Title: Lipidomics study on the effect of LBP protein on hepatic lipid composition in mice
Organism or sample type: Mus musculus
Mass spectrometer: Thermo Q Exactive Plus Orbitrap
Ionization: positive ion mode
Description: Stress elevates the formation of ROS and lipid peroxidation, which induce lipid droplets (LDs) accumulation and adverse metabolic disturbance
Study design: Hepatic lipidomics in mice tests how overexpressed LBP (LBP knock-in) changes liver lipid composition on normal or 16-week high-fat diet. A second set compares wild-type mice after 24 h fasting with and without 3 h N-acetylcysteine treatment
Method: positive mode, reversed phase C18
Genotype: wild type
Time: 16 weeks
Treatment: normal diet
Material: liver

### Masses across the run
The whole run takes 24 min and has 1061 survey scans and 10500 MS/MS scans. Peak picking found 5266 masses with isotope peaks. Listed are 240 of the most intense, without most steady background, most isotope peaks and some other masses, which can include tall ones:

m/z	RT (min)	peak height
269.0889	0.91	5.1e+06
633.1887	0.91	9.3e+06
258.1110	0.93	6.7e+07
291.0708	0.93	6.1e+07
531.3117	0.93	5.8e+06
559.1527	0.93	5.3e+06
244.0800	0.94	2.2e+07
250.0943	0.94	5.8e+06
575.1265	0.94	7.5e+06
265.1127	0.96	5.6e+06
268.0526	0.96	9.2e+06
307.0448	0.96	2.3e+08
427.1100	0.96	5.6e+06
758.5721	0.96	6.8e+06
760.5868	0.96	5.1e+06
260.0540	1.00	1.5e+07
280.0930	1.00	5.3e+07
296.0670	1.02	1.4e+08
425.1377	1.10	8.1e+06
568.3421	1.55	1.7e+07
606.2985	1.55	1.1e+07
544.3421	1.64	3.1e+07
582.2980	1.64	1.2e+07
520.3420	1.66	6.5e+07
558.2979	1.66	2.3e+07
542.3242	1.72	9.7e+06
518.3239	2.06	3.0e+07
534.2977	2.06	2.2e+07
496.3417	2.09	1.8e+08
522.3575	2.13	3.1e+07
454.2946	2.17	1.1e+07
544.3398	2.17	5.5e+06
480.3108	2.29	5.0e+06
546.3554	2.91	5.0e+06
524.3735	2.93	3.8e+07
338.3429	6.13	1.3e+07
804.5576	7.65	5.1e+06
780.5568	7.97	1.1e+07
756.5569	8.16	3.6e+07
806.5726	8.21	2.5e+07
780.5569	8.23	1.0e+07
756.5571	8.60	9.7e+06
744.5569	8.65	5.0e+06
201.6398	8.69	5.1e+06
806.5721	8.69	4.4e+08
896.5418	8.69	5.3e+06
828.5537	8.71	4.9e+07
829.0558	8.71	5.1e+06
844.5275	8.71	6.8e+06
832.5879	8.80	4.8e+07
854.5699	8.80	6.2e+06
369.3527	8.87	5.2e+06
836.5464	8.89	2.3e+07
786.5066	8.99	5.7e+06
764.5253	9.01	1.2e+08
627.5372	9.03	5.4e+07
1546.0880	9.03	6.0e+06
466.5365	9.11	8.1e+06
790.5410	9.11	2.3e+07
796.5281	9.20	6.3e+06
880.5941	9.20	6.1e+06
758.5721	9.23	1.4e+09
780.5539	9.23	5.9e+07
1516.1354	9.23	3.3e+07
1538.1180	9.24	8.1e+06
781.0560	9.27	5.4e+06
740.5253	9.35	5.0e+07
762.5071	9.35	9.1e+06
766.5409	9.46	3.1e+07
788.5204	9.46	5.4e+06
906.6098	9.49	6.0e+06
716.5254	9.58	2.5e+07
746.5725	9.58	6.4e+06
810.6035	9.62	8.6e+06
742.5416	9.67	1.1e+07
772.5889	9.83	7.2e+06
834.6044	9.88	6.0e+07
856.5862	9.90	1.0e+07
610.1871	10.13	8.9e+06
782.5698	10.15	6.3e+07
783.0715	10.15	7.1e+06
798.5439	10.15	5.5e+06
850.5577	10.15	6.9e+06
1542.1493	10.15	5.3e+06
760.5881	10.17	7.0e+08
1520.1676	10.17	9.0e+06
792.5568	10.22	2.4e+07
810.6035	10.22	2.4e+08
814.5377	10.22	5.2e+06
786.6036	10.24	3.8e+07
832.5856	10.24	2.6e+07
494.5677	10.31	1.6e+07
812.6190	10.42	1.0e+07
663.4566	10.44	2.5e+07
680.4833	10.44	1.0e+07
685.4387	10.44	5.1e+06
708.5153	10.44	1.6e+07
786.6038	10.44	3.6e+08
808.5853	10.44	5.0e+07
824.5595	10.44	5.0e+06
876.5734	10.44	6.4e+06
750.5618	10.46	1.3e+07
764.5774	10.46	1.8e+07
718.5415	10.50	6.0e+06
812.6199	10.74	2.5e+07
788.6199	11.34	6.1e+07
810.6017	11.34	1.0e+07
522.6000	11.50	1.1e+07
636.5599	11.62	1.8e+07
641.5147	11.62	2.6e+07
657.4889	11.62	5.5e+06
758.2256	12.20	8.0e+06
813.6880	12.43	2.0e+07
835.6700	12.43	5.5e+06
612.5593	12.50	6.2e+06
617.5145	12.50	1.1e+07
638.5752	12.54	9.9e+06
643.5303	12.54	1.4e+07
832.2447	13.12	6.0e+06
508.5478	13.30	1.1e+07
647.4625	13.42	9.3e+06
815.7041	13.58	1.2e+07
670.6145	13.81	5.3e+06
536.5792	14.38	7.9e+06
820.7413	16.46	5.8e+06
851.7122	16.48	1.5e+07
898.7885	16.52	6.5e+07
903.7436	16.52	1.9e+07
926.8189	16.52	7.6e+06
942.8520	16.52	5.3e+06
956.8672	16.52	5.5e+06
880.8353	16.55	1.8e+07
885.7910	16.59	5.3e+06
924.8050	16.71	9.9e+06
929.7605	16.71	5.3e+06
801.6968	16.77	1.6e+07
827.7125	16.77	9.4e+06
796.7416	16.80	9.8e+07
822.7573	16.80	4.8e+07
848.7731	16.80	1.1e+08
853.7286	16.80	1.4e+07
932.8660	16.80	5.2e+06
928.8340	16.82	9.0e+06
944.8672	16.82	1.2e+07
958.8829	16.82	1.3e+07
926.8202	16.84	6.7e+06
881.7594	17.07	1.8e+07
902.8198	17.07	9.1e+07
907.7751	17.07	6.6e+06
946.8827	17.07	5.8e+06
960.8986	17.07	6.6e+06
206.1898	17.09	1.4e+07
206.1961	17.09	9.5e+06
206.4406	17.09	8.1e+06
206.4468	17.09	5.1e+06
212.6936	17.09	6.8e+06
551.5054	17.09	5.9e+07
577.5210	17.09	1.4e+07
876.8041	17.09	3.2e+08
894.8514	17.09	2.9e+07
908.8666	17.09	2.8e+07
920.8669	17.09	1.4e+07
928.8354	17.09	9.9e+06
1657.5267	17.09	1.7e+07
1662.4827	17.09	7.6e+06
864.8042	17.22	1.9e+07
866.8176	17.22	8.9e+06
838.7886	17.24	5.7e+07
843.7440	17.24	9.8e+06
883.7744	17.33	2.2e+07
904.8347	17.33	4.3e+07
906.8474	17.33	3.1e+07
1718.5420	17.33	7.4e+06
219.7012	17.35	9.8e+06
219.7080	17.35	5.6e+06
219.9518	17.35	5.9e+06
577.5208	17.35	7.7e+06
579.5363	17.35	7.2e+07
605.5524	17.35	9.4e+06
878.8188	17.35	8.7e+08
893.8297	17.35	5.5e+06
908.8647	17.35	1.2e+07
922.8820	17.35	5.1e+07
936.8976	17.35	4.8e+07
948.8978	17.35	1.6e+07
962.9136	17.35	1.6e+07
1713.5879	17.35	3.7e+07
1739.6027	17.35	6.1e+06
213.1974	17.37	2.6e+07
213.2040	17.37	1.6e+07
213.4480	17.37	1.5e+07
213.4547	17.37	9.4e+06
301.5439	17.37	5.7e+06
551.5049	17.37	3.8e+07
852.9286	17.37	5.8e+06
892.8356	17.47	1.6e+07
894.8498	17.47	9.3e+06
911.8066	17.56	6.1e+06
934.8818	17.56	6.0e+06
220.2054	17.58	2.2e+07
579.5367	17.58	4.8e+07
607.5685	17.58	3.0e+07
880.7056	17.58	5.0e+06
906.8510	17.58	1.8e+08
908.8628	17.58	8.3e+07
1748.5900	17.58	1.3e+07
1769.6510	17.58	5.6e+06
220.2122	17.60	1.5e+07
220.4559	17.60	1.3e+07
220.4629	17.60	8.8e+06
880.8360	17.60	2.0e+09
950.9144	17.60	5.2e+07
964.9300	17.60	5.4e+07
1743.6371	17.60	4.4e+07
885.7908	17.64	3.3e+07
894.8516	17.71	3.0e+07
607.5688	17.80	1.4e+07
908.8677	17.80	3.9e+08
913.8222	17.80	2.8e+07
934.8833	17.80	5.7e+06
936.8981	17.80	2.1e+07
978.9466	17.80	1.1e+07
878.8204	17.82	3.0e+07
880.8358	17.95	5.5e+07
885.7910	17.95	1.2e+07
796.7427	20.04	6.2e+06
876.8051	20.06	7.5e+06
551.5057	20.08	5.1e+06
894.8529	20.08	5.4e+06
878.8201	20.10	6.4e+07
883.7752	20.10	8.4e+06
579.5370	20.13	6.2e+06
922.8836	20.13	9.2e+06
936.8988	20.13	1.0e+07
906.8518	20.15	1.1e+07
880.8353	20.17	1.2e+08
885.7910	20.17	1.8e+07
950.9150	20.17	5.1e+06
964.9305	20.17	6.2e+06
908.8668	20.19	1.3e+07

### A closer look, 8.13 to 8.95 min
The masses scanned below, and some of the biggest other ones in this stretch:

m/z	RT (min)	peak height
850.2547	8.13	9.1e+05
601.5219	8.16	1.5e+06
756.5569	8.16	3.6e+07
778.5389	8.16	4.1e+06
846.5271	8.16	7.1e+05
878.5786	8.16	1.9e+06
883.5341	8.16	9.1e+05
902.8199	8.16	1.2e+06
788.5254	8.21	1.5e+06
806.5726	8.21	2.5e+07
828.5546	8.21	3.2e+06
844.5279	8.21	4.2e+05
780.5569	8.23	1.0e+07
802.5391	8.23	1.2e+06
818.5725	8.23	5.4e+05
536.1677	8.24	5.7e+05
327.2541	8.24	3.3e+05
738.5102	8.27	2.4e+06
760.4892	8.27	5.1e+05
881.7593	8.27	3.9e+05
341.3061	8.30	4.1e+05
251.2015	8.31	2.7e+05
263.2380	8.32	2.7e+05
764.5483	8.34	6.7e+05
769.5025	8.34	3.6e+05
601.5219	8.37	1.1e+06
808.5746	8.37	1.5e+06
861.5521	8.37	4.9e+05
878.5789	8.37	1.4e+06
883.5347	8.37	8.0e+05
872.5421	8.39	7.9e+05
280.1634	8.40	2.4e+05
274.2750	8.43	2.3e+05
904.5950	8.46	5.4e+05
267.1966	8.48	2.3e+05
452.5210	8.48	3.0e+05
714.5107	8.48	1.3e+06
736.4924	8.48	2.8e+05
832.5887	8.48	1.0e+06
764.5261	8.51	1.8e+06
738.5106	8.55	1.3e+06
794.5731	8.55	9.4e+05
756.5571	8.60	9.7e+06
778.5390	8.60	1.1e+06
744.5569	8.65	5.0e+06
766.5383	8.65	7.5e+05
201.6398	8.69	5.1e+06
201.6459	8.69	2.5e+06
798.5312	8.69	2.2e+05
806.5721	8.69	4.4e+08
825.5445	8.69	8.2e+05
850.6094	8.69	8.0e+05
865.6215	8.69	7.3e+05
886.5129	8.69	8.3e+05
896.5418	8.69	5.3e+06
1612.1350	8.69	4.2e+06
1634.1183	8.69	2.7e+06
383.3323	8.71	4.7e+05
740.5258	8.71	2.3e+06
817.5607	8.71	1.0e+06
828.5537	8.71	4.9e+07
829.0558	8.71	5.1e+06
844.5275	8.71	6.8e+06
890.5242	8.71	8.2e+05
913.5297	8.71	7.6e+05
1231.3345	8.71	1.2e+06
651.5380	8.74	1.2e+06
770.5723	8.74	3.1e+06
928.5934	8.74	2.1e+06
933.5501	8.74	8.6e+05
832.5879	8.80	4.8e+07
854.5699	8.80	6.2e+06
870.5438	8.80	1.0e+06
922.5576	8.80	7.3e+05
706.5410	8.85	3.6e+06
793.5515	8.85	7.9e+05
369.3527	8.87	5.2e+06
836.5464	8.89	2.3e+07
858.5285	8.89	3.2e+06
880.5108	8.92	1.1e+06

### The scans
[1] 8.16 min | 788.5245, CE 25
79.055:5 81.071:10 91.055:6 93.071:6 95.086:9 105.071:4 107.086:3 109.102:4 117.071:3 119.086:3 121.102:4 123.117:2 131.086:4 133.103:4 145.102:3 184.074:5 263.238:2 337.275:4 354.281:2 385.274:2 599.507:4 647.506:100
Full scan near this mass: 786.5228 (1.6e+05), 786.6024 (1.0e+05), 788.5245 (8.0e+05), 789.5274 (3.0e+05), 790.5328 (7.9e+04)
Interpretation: Composition C45H75NO8P+; not identified further.

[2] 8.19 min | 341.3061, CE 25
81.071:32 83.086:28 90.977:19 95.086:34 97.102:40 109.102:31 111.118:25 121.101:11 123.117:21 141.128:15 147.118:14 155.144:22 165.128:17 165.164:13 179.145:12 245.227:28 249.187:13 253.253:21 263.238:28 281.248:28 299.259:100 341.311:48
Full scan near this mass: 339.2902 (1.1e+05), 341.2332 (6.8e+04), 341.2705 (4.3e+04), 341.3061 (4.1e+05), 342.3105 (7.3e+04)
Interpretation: Likely formula C21H40O3 ([M+H]+, ion C21H41O3+). Estimated probability 0.83.
Peak formulas, by exact mass:
m/z 81.071 C6H9+
m/z 83.086 C6H11+
m/z 95.086 C7H11+
m/z 97.102 C7H13+
m/z 109.102 C8H13+
m/z 111.118 C8H15+
m/z 121.101 C9H13+
m/z 123.117 C9H15+
m/z 141.128 C9H17O+
m/z 147.118 C11H15+
m/z 155.144 C10H19O+
m/z 165.128 C11H17O+
m/z 179.145 C12H19O+
m/z 341.311 precursor

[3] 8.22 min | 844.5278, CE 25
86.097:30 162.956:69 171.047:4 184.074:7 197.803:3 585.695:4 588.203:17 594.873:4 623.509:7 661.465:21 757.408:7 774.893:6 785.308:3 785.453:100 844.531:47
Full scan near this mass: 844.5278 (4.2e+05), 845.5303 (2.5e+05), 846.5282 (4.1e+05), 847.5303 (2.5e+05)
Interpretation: Tentative composition C46H80KNO8P+. This ion alone may not settle the call. Estimated probability 0.80.
Peak formulas, by exact mass:
m/z 86.097 C5H12N+
m/z 162.956 C2H5KO4P+
m/z 844.531 precursor

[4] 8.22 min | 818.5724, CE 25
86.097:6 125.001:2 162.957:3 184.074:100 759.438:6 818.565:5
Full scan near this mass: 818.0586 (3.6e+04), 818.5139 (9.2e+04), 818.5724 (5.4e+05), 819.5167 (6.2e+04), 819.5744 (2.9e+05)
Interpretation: Composition C47H81NO8P+; not identified further. Estimated probability 0.94. Class: Glycerophospholipids.
Peak formulas, by exact mass:
m/z 86.097 C5H12N+
m/z 184.074 C5H15NO4P+

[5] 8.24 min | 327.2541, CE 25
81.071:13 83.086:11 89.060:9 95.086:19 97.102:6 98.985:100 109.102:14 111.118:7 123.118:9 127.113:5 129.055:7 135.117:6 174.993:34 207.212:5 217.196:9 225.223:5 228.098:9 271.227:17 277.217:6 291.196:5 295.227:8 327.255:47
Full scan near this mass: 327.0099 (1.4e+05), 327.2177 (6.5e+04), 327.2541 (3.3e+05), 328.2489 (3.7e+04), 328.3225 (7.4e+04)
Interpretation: Composition C19H35O4+; not identified further. A better scan would help confirm this.

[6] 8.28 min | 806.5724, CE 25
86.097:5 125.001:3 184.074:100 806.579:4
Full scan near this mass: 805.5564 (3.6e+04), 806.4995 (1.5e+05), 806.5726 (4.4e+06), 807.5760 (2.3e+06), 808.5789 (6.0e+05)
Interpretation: Appears at about the same time as scan 3, and together they fit one molecule, C46H80NO8P, as [M+K]+ there and [M+H]+ here. [M+H]+ of PC 38:6, C46H80NO8P. Estimated probability 0.97.
Peak formulas, by exact mass:
m/z 86.097 C5H12N+
m/z 184.074 C5H15NO4P+
m/z 806.579 precursor

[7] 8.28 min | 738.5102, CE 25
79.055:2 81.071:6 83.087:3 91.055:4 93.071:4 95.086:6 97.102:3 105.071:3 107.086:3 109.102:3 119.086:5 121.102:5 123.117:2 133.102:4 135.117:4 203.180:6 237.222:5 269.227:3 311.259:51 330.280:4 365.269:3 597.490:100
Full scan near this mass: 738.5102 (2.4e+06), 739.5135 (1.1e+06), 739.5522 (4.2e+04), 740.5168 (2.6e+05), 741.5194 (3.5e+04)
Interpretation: Level 3: PE 36:5 | C41H72NO8P | [M+H]+.
Peak formulas, by exact mass:
m/z 81.071 C6H9+
m/z 95.086 C7H11+
m/z 119.086 C9H11+
m/z 121.102 C9H13+
m/z 203.180 C15H23+

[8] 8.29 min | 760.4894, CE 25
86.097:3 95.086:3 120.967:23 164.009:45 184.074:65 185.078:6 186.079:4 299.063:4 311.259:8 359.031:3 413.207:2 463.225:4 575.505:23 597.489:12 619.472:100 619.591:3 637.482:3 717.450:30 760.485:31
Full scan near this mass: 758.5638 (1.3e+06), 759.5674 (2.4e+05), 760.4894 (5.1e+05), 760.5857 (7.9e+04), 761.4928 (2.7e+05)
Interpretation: Comes out with scan 7, and together they fit one molecule, C41H72NO8P, as [M+H]+ there and [M+Na]+ here. That would make the ion C41H72NNaO8P+.
Peak formulas, by exact mass:
m/z 164.009 C2H8NNaO4P+
m/z 311.259 C17H36NaO3+
m/z 575.505 C35H68NaO4+
m/z 717.450 C39H67NaO8P+ loss of C2H5N

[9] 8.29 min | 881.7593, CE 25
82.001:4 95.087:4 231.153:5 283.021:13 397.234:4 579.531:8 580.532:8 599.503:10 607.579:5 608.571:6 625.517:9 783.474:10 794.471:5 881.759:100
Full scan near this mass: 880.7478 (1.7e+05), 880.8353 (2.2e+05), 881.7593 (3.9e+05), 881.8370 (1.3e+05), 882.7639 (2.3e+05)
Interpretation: Composition C55H102NaO6+; not identified further. A better scan would help confirm this.

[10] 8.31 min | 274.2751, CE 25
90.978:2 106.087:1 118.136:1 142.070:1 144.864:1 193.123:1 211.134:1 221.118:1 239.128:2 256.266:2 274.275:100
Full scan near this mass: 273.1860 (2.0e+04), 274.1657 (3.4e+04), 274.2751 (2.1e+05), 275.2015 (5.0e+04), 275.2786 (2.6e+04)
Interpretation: Composition C16H36NO2+; not identified further.

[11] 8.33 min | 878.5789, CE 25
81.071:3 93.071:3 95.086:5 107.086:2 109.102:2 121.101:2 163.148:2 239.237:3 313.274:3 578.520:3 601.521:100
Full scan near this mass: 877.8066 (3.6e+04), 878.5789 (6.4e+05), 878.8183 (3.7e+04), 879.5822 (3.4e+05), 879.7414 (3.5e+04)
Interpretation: Lipid: PI 36:3 (C45H81O13P, [M+NH4]+).
Peak formulas, by exact mass:
m/z 95.086 C7H11+

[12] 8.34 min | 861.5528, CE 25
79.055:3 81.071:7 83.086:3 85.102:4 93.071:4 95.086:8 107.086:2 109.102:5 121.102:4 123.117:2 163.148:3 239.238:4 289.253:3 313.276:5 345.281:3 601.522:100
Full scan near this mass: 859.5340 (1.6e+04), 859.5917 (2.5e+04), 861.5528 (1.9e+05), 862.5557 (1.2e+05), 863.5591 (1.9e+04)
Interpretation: Appears at about the same time as scan 11, and together they fit one molecule, C45H81O13P, as [M+NH4]+ there and [M+H]+ here. The ion is then C45H82O13P+.

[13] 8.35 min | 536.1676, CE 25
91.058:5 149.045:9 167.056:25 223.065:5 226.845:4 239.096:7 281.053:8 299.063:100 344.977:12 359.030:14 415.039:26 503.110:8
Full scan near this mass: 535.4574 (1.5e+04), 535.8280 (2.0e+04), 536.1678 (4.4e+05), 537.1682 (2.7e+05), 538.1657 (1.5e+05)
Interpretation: Reads as siloxane background ion. Estimated probability 0.95.

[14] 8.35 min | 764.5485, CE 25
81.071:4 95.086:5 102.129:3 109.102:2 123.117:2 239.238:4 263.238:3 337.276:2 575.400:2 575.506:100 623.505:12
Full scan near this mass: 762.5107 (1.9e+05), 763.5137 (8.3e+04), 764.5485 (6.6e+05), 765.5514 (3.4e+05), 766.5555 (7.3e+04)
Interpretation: phosphatidylglycerol (or its isomer BMP); PG 34:2; C40H75O10P; [M+NH4]+.
Peak formulas, by exact mass:
m/z 95.086 C7H11+
m/z 623.505 C34H72O7P+

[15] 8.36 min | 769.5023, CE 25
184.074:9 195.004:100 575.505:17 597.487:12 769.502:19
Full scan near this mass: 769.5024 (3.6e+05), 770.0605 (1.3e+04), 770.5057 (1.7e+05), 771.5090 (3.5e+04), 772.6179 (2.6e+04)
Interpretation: Comes out with scan 14, and the two masses fit one molecule, C40H75O10P, as [M+NH4]+ there and [M+Na]+ here. So this ion is probably C40H75NaO10P+.
Peak formulas, by exact mass:
m/z 195.004 C3H9NaO6P+
m/z 575.505 C35H68NaO4+
m/z 769.502 precursor

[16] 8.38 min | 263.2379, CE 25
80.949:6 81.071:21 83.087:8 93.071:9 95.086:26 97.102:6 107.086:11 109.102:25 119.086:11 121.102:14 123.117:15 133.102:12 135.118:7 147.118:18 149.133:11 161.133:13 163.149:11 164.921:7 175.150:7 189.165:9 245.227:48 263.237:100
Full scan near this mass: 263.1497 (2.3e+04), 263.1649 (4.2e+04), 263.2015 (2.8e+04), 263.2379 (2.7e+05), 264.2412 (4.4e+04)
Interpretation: Precursor loses H2O to 245.227. Low-mass fragments fit 163.149 C12H19+, 161.133 C12H17+, 147.118 C11H15+, 135.118 C10H15+, 133.102 C10H13+, 123.117 C9H15+, 121.102 C9H13+, 119.086 C9H11+, 109.102 C8H13+, 107.086 C8H11+, 97.102 C7H13+, 95.086 C7H11+, 93.071 C7H9+, 83.087 C6H11+, 81.071 C6H9+. Formula: undetermined. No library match.

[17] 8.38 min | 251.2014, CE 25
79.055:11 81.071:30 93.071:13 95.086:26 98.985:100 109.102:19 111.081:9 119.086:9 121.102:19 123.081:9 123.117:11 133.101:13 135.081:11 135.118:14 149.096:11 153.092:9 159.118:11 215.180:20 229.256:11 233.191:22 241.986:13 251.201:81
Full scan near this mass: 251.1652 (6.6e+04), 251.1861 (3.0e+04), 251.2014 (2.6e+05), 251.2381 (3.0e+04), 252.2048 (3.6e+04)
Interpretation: Composition C16H27O2+; not identified further. Estimated probability 1.00.
Peak formulas, by exact mass:
m/z 79.055 C6H7+
m/z 81.071 C6H9+
m/z 93.071 C7H9+
m/z 95.086 C7H11+
m/z 109.102 C8H13+
m/z 111.081 C7H11O+
m/z 119.086 C9H11+
m/z 121.102 C9H13+
m/z 123.081 C8H11O+
m/z 123.117 C9H15+
m/z 133.101 C10H13+
m/z 135.081 C9H11O+
m/z 135.118 C10H15+
m/z 149.096 C10H13O+
m/z 153.092 C9H13O2+ loss of C7H14
m/z 251.201 precursor

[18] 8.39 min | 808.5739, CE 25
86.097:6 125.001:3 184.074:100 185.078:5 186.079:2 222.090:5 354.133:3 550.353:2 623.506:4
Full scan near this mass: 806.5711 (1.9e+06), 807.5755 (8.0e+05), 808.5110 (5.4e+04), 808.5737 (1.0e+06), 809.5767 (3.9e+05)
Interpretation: Likely formula C42H82NO11P ([M+H]+, ion C42H83NO11P+). Estimated probability 0.87. Class: Glycerophospholipids.
Peak formulas, by exact mass:
m/z 86.097 C5H12N+
m/z 184.074 C5H15NO4P+
m/z 222.090 C8H17NO4P+

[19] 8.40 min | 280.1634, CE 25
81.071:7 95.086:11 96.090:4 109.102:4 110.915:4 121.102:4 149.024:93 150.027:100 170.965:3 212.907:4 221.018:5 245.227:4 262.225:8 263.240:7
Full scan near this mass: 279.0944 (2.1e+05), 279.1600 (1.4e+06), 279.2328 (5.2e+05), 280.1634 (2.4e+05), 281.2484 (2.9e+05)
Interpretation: Composition C16H23O4+; not identified further. Estimated probability 0.98. Class: Benzene and substituted derivatives. What was isolated is the M+1 isotope of that ion.

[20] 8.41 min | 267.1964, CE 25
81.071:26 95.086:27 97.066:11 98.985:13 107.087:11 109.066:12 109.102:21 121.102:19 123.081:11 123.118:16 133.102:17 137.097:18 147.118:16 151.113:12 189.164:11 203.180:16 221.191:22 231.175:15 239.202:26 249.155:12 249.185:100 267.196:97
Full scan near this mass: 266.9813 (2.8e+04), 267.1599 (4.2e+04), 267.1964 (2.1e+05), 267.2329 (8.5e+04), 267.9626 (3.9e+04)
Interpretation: Composition C16H27O3+; not identified further. Estimated probability 1.00.
Peak formulas, by exact mass:
m/z 81.071 C6H9+
m/z 95.086 C7H11+
m/z 97.066 C6H9O+
m/z 107.087 C8H11+
m/z 109.066 C7H9O+
m/z 109.102 C8H13+
m/z 121.102 C9H13+
m/z 123.081 C8H11O+
m/z 123.118 C9H15+
m/z 133.102 C10H13+
m/z 137.097 C9H13O+
m/z 147.118 C11H15+
m/z 151.113 C10H15O+
m/z 203.180 C15H23+ loss of CH2O2 + H2O
m/z 221.191 C15H25O+ loss of CH2O2
m/z 231.175 C16H23O+ loss of 2 H2O
m/z 239.202 C15H27O2+ loss of CO
m/z 267.196 precursor

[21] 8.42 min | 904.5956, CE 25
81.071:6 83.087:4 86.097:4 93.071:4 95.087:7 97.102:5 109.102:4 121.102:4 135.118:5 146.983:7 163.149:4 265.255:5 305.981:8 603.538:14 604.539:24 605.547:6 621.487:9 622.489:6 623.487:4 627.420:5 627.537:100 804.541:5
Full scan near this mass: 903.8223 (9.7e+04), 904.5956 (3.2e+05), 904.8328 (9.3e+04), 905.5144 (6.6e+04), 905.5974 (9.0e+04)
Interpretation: Tentative composition C47H87NO13P+.

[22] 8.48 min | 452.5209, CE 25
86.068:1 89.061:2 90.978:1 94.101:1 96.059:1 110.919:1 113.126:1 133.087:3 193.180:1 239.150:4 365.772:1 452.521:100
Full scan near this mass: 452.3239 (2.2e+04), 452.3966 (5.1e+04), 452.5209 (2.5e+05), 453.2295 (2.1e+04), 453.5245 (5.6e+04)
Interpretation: Low-mass fragments fit 133.087 C6H13O3+, 89.061 C4H9O2+. Formula: undetermined. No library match.

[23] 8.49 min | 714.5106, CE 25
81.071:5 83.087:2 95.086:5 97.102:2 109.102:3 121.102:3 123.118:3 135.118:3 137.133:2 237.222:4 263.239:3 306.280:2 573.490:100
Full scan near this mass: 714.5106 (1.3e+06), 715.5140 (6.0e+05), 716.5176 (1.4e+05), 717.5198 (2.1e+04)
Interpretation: Level 3: PE 34:3 | C39H72NO8P | [M+H]+.
Peak formulas, by exact mass:
m/z 81.071 C6H9+
m/z 95.086 C7H11+

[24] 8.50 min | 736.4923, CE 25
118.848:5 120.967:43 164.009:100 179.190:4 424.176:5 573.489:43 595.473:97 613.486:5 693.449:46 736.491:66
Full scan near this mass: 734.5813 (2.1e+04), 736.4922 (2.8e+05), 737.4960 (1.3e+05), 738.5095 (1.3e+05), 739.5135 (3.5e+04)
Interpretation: Appears at about the same time as scan 23, and the two masses fit one molecule, C39H72NO8P, as [M+H]+ there and [M+Na]+ here. So this ion is probably C39H72NNaO8P+.
Peak formulas, by exact mass:
m/z 164.009 C2H8NNaO4P+
m/z 573.489 C35H66NaO4+
m/z 595.473 C37H64NaO4+
m/z 736.491 precursor

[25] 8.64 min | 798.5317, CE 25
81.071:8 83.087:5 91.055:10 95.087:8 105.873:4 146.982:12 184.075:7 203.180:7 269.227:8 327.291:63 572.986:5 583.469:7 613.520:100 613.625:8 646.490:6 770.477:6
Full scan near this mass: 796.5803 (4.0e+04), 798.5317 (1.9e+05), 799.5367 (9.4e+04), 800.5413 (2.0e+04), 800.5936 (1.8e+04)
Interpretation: Composition C43H77NO10P+; not identified further. A better scan would help confirm this.

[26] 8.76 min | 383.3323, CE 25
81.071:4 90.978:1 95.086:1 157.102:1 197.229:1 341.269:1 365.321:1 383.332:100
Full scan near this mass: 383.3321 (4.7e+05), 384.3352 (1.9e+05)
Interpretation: Composition C27H43O+; not identified further. Estimated probability 0.99. Class: Steroids and steroid derivatives.
Peak formulas, by exact mass:
m/z 81.071 C6H9+
m/z 95.086 C7H11+
m/z 157.102 C12H13+
m/z 197.229 C14H29+
m/z 383.332 precursor

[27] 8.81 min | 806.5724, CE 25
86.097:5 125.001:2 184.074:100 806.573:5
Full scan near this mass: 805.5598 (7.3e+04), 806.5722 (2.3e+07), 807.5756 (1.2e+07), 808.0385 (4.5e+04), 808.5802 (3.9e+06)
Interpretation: [M+H]+ of PC 38:6, C46H80NO8P. Estimated probability 0.97.
Peak formulas, by exact mass:
m/z 86.097 C5H12N+
m/z 184.074 C5H15NO4P+
m/z 806.573 precursor

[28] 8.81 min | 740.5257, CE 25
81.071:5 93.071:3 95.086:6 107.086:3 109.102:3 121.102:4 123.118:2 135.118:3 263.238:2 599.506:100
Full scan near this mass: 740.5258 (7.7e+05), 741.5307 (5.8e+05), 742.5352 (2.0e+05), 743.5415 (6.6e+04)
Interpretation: [M+H]+ of PE 36:4, C41H74NO8P (rule-based lipid annotation). Sum composition; the individual chains are not resolved.
Peak formulas, by exact mass:
m/z 81.071 C6H9+
m/z 95.086 C7H11+
m/z 599.506 C39H67O4+

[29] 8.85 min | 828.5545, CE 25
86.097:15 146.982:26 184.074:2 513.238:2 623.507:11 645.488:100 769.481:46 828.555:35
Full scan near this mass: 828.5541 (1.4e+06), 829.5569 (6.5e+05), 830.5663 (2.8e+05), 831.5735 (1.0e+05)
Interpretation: Comes out with scan 27, and together they fit one molecule, C46H80NO8P, as [M+H]+ there and [M+Na]+ here. So this ion is probably C46H80NNaO8P+.
Peak formulas, by exact mass:
m/z 86.097 C5H12N+
m/z 146.982 C2H5NaO4P+
m/z 645.488 C34H71NaO7P+
m/z 828.555 precursor

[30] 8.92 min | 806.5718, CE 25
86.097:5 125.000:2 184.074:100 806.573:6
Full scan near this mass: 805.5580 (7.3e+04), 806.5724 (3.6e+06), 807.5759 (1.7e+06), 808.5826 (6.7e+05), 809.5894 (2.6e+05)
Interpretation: [M+H]+ of PC 38:6, C46H80NO8P. Estimated probability 0.97.
Peak formulas, by exact mass:
m/z 86.097 C5H12N+
m/z 184.074 C5H15NO4P+
m/z 806.573 precursor

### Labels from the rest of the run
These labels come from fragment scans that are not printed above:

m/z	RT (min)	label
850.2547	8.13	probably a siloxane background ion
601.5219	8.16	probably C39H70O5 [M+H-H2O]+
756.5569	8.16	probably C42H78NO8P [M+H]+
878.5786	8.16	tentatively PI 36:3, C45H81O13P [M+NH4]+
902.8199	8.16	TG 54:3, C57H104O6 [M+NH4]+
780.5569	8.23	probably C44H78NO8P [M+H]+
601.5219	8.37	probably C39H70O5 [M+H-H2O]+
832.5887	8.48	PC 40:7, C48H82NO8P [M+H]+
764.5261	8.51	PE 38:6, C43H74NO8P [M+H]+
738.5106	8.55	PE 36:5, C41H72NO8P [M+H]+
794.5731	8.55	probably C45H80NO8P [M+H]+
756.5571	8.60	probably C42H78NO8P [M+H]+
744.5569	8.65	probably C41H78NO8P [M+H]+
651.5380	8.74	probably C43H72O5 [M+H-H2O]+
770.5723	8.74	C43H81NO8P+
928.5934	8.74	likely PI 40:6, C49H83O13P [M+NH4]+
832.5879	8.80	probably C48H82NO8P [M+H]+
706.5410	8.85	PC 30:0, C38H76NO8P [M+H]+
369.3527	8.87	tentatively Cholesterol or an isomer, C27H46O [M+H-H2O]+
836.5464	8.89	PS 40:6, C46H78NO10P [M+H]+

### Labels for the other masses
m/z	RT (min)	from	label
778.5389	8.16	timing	probably [M+Na]+ of the molecule that gives 756.5569 (C42H78NO8P)
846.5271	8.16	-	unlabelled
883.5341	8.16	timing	probably [M+Na]+ of the molecule that gives 878.5786 (tentatively PI 36:3)
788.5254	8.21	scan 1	probably C45H75NO8P+
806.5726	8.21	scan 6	PC 38:6, C46H80NO8P [M+H]+
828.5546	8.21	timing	probably [M+Na]+ of the molecule that gives 806.5726 (PC 38:6)
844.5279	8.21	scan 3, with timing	probably [M+K]+ of the molecule that gives 806.5726 (PC 38:6)
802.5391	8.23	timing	probably [M+Na]+ of the molecule that gives 780.5569 (C44H78NO8P)
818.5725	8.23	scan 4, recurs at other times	C47H81NO8P+ (perhaps background, or a peak's tail)
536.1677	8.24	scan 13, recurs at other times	probably a siloxane background ion (perhaps background, or a peak's tail)
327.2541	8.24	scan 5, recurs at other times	probably C19H35O4+ (perhaps background, or a peak's tail)
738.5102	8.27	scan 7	PE 36:5, C41H72NO8P [M+H]+
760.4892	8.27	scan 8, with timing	probably [M+Na]+ of the molecule that gives 738.5102 (PE 36:5)
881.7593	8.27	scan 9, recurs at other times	probably C55H102NaO6+ (perhaps background, or a peak's tail)
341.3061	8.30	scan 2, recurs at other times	probably C21H40O3 [M+H]+ (perhaps background, or a peak's tail)
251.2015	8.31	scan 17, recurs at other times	C16H27O2+ (perhaps background, or a peak's tail)
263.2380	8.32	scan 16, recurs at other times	unlabelled (perhaps background, or a peak's tail)
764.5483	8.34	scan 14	PG 34:2 or its isomer BMP, C40H75O10P [M+NH4]+
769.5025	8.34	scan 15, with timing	probably [M+Na]+ of the molecule that gives 764.5483 (PG 34:2 or its isomer BMP)
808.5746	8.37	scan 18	probably C42H82NO11P [M+H]+
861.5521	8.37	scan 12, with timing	probably [M+H]+ of the molecule that gives 878.5789 (PI 36:3)
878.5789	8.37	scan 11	PI 36:3, C45H81O13P [M+NH4]+
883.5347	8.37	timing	probably [M+Na]+ of the molecule that gives 878.5789 (PI 36:3)
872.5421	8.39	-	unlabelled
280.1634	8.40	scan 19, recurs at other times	perhaps an isotope peak of C16H23O4+ (perhaps background, or a peak's tail)
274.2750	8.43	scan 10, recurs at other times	probably C16H36NO2+ (perhaps background, or a peak's tail)
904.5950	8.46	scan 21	tentatively C47H87NO13P+
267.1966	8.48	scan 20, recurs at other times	C16H27O3+ (perhaps background, or a peak's tail)
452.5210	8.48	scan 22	unlabelled
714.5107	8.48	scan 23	PE 34:3, C39H72NO8P [M+H]+
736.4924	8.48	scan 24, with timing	probably [M+Na]+ of the molecule that gives 714.5107 (PE 34:3)
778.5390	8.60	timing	probably [M+Na]+ of the molecule that gives 756.5571 (C42H78NO8P)
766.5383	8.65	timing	probably [M+Na]+ of the molecule that gives 744.5569 (C41H78NO8P)
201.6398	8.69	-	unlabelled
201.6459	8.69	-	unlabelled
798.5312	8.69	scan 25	probably C43H77NO10P+
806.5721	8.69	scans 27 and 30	PC 38:6, C46H80NO8P [M+H]+
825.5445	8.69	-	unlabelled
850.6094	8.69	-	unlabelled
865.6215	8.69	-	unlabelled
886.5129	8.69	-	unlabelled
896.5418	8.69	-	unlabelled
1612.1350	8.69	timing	probably [2M+H]+ of the molecule that gives 806.5721 (PC 38:6)
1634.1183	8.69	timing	probably [2M+Na]+ of the molecule that gives 806.5721 (PC 38:6)
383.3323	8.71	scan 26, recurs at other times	C27H43O+ (perhaps background, or a peak's tail)
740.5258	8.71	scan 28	PE 36:4, C41H74NO8P [M+H]+
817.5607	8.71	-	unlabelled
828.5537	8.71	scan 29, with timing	probably [M+Na]+ of the molecule that gives 806.5721 (PC 38:6)
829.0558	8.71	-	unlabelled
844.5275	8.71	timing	probably [M+K]+ of the molecule that gives 806.5721 (PC 38:6)
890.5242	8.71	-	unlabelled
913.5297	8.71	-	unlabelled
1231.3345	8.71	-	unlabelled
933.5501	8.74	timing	probably [M+Na]+ of the molecule that gives 928.5934 (likely PI 40:6)
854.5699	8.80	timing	probably [M+Na]+ of the molecule that gives 832.5879 (C48H82NO8P)
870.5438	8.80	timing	probably [M+K]+ of the molecule that gives 832.5879 (C48H82NO8P)
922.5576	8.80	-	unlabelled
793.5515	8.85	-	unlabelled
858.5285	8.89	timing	probably [M+Na]+ of the molecule that gives 836.5464 (PS 40:6)
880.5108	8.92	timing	probably [M+2Na-H]+ of the molecule that gives 836.5464 (PS 40:6)

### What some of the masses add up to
- At 8.16 min, 2 masses probably come from one molecule, tentatively PI 36:3 (C45H81O13P): 878.5786 [M+NH4]+ and 883.5341 [M+Na]+.
- At 8.16 min, 2 masses probably come from one molecule, C42H78NO8P: 756.5569 [M+H]+ and 778.5389 [M+Na]+.
- At 8.21 min, 3 masses probably come from one molecule, PC 38:6 (C46H80NO8P): 806.5726 [M+H]+, 828.5546 [M+Na]+ and 844.5279 [M+K]+.
- At 8.23 min, 2 masses probably come from one molecule, C44H78NO8P: 780.5569 [M+H]+ and 802.5391 [M+Na]+.
- At 8.27 min, 2 masses probably come from one molecule, PE 36:5 (C41H72NO8P): 738.5102 [M+H]+ and 760.4892 [M+Na]+.
- At 8.34 min, 2 masses probably come from one molecule, PG 34:2 or its isomer BMP (C40H75O10P): 764.5483 [M+NH4]+ and 769.5025 [M+Na]+.
- At 8.37 min, 3 masses probably come from one molecule, PI 36:3 (C45H81O13P): 878.5789 [M+NH4]+, 861.5521 [M+H]+ and 883.5347 [M+Na]+.
- At 8.48 min, 2 masses probably come from one molecule, PE 34:3 (C39H72NO8P): 714.5107 [M+H]+ and 736.4924 [M+Na]+.
- At 8.60 min, 2 masses probably come from one molecule, C42H78NO8P: 756.5571 [M+H]+ and 778.5390 [M+Na]+.
- At 8.65 min, 2 masses probably come from one molecule, C41H78NO8P: 744.5569 [M+H]+ and 766.5383 [M+Na]+.
- At 8.69 min, 5 masses probably come from one molecule, PC 38:6 (C46H80NO8P): 806.5721 [M+H]+, 828.5537 [M+Na]+, 844.5275 [M+K]+, 1612.1350 [2M+H]+ and 1634.1183 [2M+Na]+.
- At 8.74 min, 2 masses probably come from one molecule, likely PI 40:6 (C49H83O13P): 928.5934 [M+NH4]+ and 933.5501 [M+Na]+.
- At 8.80 min, 3 masses probably come from one molecule, C48H82NO8P: 832.5879 [M+H]+, 854.5699 [M+Na]+ and 870.5438 [M+K]+.
- At 8.89 min, 3 masses probably come from one molecule, PS 40:6 (C46H78NO10P): 836.5464 [M+H]+, 858.5285 [M+Na]+ and 880.5108 [M+2Na-H]+.